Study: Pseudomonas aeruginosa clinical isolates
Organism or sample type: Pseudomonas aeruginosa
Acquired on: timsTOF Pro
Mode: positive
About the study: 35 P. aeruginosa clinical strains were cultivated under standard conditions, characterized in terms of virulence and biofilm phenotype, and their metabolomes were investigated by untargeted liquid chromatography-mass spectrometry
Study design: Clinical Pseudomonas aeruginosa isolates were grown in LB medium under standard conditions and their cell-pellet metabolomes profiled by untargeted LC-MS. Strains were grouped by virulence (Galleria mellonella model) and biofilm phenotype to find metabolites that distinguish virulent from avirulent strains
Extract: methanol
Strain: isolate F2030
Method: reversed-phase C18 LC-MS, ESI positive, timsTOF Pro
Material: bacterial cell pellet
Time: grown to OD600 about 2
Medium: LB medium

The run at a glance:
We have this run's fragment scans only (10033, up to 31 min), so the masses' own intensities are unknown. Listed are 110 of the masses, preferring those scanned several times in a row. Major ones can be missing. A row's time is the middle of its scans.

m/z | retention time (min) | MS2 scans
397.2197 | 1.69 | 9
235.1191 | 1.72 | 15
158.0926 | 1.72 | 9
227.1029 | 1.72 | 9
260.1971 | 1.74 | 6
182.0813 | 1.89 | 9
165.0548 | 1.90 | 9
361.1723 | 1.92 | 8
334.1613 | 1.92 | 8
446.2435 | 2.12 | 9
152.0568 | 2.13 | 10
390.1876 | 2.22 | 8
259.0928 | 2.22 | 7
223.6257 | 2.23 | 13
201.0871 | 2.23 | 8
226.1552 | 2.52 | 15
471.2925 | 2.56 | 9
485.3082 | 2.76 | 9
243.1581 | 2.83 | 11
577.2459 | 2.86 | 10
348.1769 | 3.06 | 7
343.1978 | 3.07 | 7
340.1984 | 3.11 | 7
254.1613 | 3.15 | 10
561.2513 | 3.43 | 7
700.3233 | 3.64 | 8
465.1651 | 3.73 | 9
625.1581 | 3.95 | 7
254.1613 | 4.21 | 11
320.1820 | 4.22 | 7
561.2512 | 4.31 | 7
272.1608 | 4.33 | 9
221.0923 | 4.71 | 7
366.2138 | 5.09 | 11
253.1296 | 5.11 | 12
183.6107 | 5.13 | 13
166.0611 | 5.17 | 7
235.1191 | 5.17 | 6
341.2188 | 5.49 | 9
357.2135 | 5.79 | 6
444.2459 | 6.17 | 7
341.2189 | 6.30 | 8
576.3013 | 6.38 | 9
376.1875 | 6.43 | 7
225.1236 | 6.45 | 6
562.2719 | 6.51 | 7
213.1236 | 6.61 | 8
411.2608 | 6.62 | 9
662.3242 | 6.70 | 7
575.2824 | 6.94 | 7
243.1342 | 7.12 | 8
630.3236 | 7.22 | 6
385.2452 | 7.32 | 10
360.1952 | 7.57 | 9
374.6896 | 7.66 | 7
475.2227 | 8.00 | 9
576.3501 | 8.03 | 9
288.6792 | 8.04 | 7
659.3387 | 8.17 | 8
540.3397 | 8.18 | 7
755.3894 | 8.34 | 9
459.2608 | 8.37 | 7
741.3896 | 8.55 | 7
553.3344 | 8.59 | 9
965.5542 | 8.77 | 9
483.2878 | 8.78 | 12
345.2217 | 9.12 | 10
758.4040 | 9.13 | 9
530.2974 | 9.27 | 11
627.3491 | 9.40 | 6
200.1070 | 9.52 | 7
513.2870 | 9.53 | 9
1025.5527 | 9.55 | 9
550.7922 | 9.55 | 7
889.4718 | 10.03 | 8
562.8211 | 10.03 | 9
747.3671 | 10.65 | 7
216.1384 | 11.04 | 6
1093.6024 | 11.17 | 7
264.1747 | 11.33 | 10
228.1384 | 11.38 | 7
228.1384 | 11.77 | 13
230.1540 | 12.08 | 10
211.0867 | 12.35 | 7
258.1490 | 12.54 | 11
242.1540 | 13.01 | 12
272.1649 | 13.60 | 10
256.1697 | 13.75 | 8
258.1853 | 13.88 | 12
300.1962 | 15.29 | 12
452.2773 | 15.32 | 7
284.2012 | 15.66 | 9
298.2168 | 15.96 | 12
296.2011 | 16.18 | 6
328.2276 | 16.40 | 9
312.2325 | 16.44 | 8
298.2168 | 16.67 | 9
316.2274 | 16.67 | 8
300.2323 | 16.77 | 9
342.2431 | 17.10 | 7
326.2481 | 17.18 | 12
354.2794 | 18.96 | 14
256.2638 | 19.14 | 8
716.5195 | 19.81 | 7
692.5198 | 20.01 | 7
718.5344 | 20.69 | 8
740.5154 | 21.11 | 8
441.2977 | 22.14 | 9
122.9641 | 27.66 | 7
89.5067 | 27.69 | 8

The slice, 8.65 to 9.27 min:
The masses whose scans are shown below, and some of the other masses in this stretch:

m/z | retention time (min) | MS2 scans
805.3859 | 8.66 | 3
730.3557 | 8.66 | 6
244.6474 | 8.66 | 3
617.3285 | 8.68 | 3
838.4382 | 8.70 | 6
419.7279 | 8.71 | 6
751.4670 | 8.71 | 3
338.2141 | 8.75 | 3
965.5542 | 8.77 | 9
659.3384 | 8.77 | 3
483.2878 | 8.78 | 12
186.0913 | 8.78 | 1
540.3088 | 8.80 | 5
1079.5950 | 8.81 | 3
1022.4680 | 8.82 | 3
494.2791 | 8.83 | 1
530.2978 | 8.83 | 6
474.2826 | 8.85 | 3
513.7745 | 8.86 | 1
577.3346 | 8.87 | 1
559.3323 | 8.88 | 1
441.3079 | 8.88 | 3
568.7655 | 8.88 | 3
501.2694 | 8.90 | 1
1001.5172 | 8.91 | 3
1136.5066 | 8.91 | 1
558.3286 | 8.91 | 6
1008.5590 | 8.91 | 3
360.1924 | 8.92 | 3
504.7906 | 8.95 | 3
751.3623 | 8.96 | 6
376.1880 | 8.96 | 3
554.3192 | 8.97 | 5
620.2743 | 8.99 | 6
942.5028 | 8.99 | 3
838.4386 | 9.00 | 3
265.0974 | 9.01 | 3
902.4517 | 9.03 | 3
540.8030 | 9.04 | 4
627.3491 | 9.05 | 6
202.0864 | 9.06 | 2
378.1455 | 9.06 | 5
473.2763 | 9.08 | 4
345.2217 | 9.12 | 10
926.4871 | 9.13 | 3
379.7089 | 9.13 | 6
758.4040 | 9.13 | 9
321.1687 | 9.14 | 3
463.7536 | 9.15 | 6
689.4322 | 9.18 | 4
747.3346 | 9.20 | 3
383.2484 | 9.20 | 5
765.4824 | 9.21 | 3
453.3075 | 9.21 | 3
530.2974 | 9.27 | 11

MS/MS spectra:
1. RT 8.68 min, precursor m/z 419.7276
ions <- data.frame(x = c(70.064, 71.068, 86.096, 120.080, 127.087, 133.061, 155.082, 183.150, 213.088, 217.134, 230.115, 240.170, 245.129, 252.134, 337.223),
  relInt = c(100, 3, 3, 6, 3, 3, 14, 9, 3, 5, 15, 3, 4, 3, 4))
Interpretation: Fragments with one fitting formula: 155.082 C7H11N2O2+, 120.080 C8H10N+. No formula scored well. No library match.

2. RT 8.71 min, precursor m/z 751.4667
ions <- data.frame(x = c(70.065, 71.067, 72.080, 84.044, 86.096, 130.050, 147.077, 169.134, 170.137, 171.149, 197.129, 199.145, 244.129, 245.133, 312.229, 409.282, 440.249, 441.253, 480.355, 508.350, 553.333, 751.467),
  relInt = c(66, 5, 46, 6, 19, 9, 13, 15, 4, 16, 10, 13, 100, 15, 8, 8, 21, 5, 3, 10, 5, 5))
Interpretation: Fragments with one fitting formula: 147.077 C5H11N2O3+, 130.050 C5H8NO3+, 86.096 C5H12N+, 84.044 C4H6NO+, 72.080 C4H10N+, 70.065 C4H8N+. Often a marker: 86.096 (leucine or isoleucine immonium), 70.065 (proline immonium); isomers are possible. No formula scored well. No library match.

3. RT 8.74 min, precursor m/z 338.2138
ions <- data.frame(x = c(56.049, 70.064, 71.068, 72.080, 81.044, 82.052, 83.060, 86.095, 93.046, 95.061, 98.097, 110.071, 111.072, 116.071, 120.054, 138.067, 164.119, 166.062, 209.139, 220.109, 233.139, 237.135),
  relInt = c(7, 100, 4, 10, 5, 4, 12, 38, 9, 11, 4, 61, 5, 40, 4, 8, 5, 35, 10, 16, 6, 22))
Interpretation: Fragments with one fitting formula: 116.071 C5H10NO2+, 110.071 C5H8N3+, 95.061 C5H7N2+, 83.060 C4H7N2+, 56.049 C3H6N+. Often a marker: 110.071 (histidine immonium); isomers are possible. No formula scored well. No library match.

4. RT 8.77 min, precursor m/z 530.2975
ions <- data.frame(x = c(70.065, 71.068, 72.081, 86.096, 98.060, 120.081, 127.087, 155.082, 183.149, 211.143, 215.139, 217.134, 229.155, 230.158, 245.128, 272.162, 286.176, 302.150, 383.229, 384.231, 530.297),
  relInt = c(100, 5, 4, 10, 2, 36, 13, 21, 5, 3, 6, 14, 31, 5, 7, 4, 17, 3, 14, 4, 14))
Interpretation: Tentatively CCC(C)C(NC(=O)C1CCCN1C(=O)CNC(=O)C1CCCN1C(=O)C(N)Cc1ccccc1)C(=O)O or a related isomer (C27H39N5O6, [M+H]+). Confidence 0.53. Class: Polypeptides.
Assigned peaks: 530.297: C27H40N5O6+ precursor; 383.229: C18H31N4O5+; 286.176: C13H24N3O4+; 245.128: C14H17N2O2+; 229.155: C11H21N2O3+; 217.134: C13H17N2O+; 215.139: C10H19N2O3+; 183.149: C10H19N2O+; 155.082: C7H11N2O2+; 127.087: C6H11N2O+; 120.081: C8H10N+; 86.096: C5H12N+; 70.065: C4H8N+
Candidates for C27H39N5O6 [M+H]+, with the chance of each: CCC(C)C(NC(=O)C1CCCN1C(=O)CNC(=O)C1CCCN1C(=O)C(N)Cc1ccccc1)C(=O)O, p=0.40; CC(C)CC(NC(=O)C1CCCN1C(=O)CNC(=O)C1CCCN1C(=O)C(N)Cc1ccccc1)C(=O)O (in silico), p=0.04; something else, p=0.56

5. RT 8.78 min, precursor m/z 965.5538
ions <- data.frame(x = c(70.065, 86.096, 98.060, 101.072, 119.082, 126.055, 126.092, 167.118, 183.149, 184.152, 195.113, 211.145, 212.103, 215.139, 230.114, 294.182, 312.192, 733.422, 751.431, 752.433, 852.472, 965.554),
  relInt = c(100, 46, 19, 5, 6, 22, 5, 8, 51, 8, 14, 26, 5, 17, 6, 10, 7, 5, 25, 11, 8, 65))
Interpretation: Fragments with one fitting formula: 126.092 C7H12NO+, 126.055 C6H8NO2+, 98.060 C5H8NO+, 86.096 C5H12N+, 70.065 C4H8N+. Often a marker: 86.096 (leucine or isoleucine immonium), 70.065 (proline immonium); isomers are possible. No formula scored well. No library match.

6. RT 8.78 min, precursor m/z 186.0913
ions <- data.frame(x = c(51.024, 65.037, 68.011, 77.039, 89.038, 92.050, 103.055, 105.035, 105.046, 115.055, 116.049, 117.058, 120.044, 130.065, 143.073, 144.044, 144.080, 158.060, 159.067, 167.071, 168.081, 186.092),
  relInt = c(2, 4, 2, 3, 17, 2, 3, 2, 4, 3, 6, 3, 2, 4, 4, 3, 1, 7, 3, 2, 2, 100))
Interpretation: Tentatively 2-[(E)-prop-1-enyl]-1H-quinolin-4-one, CC=Cc1cc(=O)c2ccccc2[nH]1 (C12H11NO, [M+H]+). Confidence 0.63.
Assigned peaks: 186.092: C12H12NO+ precursor; 168.081: C12H10N+ (H2O lost); 159.067: C10H9NO+•; 158.060: C10H8NO+ (C2H4 lost); 144.080: C10H10N+ (C2H2O lost); 144.044: C9H6NO+ (C3H6 lost); 143.073: C10H9N+•; 130.065: C9H8N+ (C3H4O lost); 120.044: C7H6NO+ (C5H6 lost); 117.058: C8H7N+•; 116.049: C8H6N+ (C4H6O lost); 115.055: C9H7+ (C3H5NO lost); 103.055: C8H7+ (C4H5NO lost); 92.050: C6H6N+ (C6H6O lost); 89.038: C7H5+ (C5H7NO lost); 77.039: C6H5+; 51.024: C4H3+
Candidates for C12H11NO [M+H]+, with the chance of each: 2-[(E)-prop-1-enyl]-1H-quinolin-4-one, CC=Cc1cc(=O)c2ccccc2[nH]1, p=0.63; 2-cyclopropyl-1H-quinolin-4-one, O=c1cc(C2CC2)[nH]c2ccccc12, p=0.06; something else, p=0.31

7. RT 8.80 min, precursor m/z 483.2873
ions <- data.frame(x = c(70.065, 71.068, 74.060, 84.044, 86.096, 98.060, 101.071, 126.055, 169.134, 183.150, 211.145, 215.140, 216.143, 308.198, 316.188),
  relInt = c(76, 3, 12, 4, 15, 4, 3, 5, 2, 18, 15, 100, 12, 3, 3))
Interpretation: Fragments with one fitting formula: 86.096 C5H12N+, 74.060 C3H8NO+, 70.065 C4H8N+. Often a marker: 86.096 (leucine or isoleucine immonium), 70.065 (proline immonium); isomers are possible. No formula scored well. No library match.

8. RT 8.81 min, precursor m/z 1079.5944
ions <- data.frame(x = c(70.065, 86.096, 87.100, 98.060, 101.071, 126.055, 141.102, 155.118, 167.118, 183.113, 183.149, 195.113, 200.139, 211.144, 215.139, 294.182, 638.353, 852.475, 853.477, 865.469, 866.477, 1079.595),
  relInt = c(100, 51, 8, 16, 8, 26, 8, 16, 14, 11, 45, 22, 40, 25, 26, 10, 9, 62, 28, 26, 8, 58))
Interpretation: Fragments with one fitting formula: 167.118 C9H15N2O+, 155.118 C8H15N2O+, 126.055 C6H8NO2+, 101.071 C4H9N2O+, 98.060 C5H8NO+, 86.096 C5H12N+. Often a marker: 86.096 (leucine or isoleucine immonium); isomers are possible. No formula scored well. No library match.

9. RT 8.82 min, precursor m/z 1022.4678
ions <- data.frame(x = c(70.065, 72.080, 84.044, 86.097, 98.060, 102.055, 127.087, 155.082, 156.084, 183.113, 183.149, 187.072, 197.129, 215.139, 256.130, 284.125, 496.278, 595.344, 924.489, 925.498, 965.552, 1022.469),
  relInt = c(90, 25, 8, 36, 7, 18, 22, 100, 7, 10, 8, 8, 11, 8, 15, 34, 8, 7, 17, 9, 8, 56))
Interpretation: Losses from the precursor: H3PO4 to 924.489. Fragments with one fitting formula: 155.082 C7H11N2O2+, 127.087 C6H11N2O+, 102.055 C4H8NO2+, 98.060 C5H8NO+, 86.097 C5H12N+, 84.044 C4H6NO+, 72.080 C4H10N+, 70.065 C4H8N+. Often a marker: 86.097 (leucine or isoleucine immonium), 70.065 (proline immonium); isomers are possible. No formula scored well. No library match.

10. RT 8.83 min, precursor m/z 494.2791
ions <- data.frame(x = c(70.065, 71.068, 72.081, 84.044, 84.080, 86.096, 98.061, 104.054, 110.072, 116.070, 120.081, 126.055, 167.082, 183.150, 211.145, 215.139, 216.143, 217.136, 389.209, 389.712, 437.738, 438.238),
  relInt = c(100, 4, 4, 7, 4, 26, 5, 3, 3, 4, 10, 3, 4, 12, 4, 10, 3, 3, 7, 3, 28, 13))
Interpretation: Fragments with one fitting formula: 120.081 C8H10N+, 98.061 C5H8NO+, 86.096 C5H12N+, 84.044 C4H6NO+, 70.065 C4H8N+. Often a marker: 86.096 (leucine or isoleucine immonium), 70.065 (proline immonium); isomers are possible. No formula scored well. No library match.

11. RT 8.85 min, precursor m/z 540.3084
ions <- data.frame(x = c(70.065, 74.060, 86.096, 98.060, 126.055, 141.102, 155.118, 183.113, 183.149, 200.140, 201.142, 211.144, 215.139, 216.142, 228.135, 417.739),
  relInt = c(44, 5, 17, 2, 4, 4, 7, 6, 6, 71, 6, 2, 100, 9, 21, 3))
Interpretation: Fragments with one fitting formula: 155.118 C8H15N2O+, 86.096 C5H12N+, 70.065 C4H8N+. Often a marker: 86.096 (leucine or isoleucine immonium), 70.065 (proline immonium); isomers are possible. No formula scored well. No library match.

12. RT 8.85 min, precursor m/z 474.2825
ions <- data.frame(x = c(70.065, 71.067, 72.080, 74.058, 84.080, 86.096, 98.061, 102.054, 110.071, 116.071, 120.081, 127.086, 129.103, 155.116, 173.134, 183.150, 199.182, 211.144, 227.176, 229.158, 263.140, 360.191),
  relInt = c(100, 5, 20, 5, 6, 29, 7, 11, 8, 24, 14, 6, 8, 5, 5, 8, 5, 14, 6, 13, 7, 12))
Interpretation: Fragments with one fitting formula: 129.103 C6H13N2O+, 120.081 C8H10N+, 116.071 C5H10NO2+, 110.071 C5H8N3+, 86.096 C5H12N+, 70.065 C4H8N+. Often a marker: 86.096 (leucine or isoleucine immonium), 70.065 (proline immonium); isomers are possible. No formula scored well. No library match.

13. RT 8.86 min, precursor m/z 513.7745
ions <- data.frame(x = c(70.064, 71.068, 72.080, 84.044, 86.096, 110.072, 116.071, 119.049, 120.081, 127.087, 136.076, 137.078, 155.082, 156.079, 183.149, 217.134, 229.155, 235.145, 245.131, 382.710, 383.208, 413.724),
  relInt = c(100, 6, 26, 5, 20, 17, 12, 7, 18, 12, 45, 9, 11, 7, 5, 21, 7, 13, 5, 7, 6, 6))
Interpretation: Fragments with one fitting formula: 136.076 C8H10NO+, 127.087 C6H11N2O+, 120.081 C8H10N+, 116.071 C5H10NO2+, 86.096 C5H12N+, 72.080 C4H10N+. Often a marker: 136.076 (tyrosine immonium), 120.081 (phenylalanine immonium), 86.096 (leucine or isoleucine immonium); isomers are possible. No formula scored well. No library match.

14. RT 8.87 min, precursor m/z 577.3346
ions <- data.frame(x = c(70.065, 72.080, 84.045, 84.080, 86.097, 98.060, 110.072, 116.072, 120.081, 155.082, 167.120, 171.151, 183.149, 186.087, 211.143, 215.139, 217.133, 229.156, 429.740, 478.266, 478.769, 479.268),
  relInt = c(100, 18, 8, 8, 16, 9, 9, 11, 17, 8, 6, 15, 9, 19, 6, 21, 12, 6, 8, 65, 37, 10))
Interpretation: Fragments with one fitting formula: 155.082 C7H11N2O2+, 120.081 C8H10N+, 98.060 C5H8NO+, 86.097 C5H12N+, 70.065 C4H8N+. Often a marker: 120.081 (phenylalanine immonium), 86.097 (leucine or isoleucine immonium), 70.065 (proline immonium); isomers are possible. No formula scored well. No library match.

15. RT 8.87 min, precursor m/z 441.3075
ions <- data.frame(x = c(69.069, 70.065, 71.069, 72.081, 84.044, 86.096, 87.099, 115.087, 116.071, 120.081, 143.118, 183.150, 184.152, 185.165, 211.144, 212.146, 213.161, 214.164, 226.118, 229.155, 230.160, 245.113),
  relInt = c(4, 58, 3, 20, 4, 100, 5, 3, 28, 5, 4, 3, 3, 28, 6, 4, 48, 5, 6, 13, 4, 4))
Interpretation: Likely formula C22H40N4O5 ([M+H]+, ion C22H41N4O5+). Confidence 0.96. Class: Polypeptides.
Assigned peaks: 245.113: C10H17N2O5+; 229.155: C11H21N2O3+; 226.118: C10H16N3O3+; 213.161: C11H21N2O2+; 211.144: C11H19N2O2+; 185.165: C10H21N2O+; 120.081: C8H10N+; 116.071: C5H10NO2+; 86.096: C5H12N+; 72.081: C4H10N+; 70.065: C4H8N+

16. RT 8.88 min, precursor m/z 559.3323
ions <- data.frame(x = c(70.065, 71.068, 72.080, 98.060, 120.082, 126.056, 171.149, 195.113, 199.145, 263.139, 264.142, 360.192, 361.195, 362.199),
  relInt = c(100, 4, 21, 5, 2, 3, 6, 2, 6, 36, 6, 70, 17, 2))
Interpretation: Likely CC(C)C(N)C(=O)NC(C(=O)N1CCCC1C(=O)N1CCCC1C(=O)NC(Cc1ccccc1)C(=O)O)C(C)C or a close isomer (C29H43N5O6, [M+H]+). Confidence 0.74. Class: Polypeptides. The selected precursor is its M+1 isotope peak.

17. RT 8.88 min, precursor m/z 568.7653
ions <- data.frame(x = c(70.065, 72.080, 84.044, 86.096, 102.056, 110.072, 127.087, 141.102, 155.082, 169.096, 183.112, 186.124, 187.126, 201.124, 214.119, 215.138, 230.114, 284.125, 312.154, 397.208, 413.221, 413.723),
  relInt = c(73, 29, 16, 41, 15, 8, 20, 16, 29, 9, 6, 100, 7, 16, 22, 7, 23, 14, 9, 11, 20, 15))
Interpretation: Fragments with one fitting formula: 141.102 C7H13N2O+, 127.087 C6H11N2O+, 102.056 C4H8NO2+, 86.096 C5H12N+, 72.080 C4H10N+, 70.065 C4H8N+. Often a marker: 86.096 (leucine or isoleucine immonium), 70.065 (proline immonium); isomers are possible. No formula scored well. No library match.

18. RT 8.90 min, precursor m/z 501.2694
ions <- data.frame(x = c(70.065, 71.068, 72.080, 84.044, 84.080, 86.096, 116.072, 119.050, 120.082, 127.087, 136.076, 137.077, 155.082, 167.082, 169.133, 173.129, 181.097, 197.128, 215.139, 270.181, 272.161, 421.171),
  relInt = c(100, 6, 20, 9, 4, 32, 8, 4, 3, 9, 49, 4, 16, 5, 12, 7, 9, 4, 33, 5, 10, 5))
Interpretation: Best ion formula, uncertain: C21H37N6O8+. The call may need more than this one scan. Confidence 0.57.
Assigned peaks: 272.161: C12H22N3O4+; 270.181: C13H24N3O3+; 215.139: C10H19N2O3+; 197.128: C10H17N2O2+; 181.097: C9H13N2O2+; 173.129: C8H17N2O2+; 169.133: C9H17N2O+; 167.082: C8H11N2O2+; 155.082: C7H11N2O2+; 136.076: C8H10NO+; 127.087: C6H11N2O+; 119.050: C8H7O+; 86.096: C5H12N+; 84.080: C5H10N+; 84.044: C4H6NO+; 72.080: C4H10N+; 70.065: C4H8N+

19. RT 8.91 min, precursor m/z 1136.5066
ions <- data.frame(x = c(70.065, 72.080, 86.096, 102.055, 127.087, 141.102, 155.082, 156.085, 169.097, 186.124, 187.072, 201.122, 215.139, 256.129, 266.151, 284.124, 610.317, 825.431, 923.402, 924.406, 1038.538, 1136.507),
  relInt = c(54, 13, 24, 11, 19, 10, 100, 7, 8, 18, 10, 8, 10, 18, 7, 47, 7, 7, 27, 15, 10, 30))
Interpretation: Fragments with one fitting formula: 169.097 C8H13N2O2+, 155.082 C7H11N2O2+, 141.102 C7H13N2O+, 127.087 C6H11N2O+, 102.055 C4H8NO2+, 86.096 C5H12N+, 72.080 C4H10N+, 70.065 C4H8N+. Often a marker: 86.096 (leucine or isoleucine immonium), 70.065 (proline immonium); isomers are possible. No formula scored well. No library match.

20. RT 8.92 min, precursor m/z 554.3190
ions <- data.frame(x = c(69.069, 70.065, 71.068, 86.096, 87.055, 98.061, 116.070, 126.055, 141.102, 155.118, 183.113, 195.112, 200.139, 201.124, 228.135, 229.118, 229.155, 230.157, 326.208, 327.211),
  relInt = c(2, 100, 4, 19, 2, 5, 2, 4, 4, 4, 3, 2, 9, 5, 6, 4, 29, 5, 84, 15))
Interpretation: Likely formula C26H43N5O8 ([M+H]+, ion C26H44N5O8+). Confidence 1.00. Class: Polypeptides.
Assigned peaks: 326.208: C16H28N3O4+; 229.155: C11H21N2O3+; 228.135: C10H18N3O3+; 201.124: C9H17N2O3+; 200.139: C9H18N3O2+; 126.055: C6H8NO2+; 86.096: C5H12N+; 70.065: C4H8N+
Candidates for C26H43N5O8 [M+H]+, with the chance of each: CCC(C)C(NC(=O)C1CCCN1C(=O)C1CCCN1C(=O)C(NC(=O)C(N)CC(=O)O)C(C)CC)C(=O)O (in silico), p=0.11; something else, p=0.89

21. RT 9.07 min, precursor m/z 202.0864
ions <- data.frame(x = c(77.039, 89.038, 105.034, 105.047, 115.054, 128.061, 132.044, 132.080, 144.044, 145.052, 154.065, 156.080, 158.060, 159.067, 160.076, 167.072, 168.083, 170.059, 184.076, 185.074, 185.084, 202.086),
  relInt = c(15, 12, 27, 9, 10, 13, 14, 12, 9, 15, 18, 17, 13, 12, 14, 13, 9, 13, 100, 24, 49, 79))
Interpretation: The ion is best explained as C12H12NO2+.
Assigned peaks: 202.086: C12H12NO2+ precursor; 185.084: C12H11NO+•; 184.076: C12H10NO+ (H2O lost); 167.072: C12H9N+•; 160.076: C10H10NO+ (C2H2O lost); 158.060: C10H8NO+ (C2H4O lost); 156.080: C11H10N+ (CH2O2 lost); 154.065: C11H8N+ (CH4O2 lost); 145.052: C9H7NO+•; 144.044: C9H6NO+ (C3H6O lost); 132.080: C9H10N+ (C3H2O2 lost); 132.044: C8H6NO+ (C4H6O lost); 115.054: C9H7+ (C3H5NO2 lost); 105.034: C7H5O+ (C5H7NO lost); 89.038: C7H5+; 77.039: C6H5+

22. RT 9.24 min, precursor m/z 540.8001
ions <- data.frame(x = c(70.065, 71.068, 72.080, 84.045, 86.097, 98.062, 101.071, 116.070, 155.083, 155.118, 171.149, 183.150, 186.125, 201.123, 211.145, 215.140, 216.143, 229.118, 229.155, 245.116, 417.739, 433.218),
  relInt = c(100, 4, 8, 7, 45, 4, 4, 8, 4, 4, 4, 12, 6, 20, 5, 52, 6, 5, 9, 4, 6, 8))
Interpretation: Fragments with one fitting formula: 86.097 C5H12N+, 84.045 C4H6NO+, 72.080 C4H10N+, 70.065 C4H8N+. Often a marker: 86.097 (leucine or isoleucine immonium), 70.065 (proline immonium); isomers are possible. No formula scored well. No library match.

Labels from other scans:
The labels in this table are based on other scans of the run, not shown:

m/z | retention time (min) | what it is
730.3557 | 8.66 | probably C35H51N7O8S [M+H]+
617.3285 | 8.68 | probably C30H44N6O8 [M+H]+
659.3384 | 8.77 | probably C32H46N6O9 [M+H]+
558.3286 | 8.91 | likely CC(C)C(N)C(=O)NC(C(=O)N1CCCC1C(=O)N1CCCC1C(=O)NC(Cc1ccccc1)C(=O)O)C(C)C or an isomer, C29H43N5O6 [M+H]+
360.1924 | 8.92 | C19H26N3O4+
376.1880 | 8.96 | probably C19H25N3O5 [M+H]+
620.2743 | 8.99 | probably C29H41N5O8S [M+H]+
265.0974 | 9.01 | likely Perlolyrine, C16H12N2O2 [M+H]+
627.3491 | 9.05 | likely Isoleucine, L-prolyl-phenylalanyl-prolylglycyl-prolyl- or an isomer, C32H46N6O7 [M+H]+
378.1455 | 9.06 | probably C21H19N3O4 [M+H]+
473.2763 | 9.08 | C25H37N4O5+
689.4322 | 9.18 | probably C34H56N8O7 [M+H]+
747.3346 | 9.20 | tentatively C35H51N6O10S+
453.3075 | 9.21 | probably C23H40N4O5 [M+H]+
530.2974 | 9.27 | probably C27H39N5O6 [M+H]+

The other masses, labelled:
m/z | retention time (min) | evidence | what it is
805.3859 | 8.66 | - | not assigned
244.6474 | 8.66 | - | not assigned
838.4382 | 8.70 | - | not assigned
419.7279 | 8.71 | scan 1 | not assigned
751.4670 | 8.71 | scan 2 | not assigned
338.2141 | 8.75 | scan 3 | not assigned
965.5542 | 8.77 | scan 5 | not assigned
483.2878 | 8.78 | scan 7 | not assigned
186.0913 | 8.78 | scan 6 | tentatively 2-[(E)-prop-1-enyl]-1H-quinolin-4-one, C12H11NO [M+H]+
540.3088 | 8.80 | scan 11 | not assigned
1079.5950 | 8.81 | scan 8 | not assigned
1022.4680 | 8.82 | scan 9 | not assigned
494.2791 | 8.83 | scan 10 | not assigned
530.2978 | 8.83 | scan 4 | tentatively CCC(C)C(NC(=O)C1CCCN1C(=O)CNC(=O)C1CCCN1C(=O)C(N)Cc1ccccc1)C(=O)O or an isomer, C27H39N5O6 [M+H]+
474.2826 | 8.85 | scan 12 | not assigned
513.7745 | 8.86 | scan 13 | not assigned
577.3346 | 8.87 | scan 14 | not assigned
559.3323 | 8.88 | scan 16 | perhaps an isotope peak of C29H44N5O6+
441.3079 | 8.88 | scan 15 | probably C22H40N4O5 [M+H]+
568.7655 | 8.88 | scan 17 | not assigned
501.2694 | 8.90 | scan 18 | tentatively C21H37N6O8+
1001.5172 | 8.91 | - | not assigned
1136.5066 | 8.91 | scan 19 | not assigned
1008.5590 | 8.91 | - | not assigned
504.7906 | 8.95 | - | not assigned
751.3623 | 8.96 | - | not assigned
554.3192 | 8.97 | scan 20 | probably C26H43N5O8 [M+H]+
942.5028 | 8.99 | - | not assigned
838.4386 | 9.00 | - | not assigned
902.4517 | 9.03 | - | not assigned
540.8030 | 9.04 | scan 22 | not assigned
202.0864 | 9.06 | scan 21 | C12H12NO2+
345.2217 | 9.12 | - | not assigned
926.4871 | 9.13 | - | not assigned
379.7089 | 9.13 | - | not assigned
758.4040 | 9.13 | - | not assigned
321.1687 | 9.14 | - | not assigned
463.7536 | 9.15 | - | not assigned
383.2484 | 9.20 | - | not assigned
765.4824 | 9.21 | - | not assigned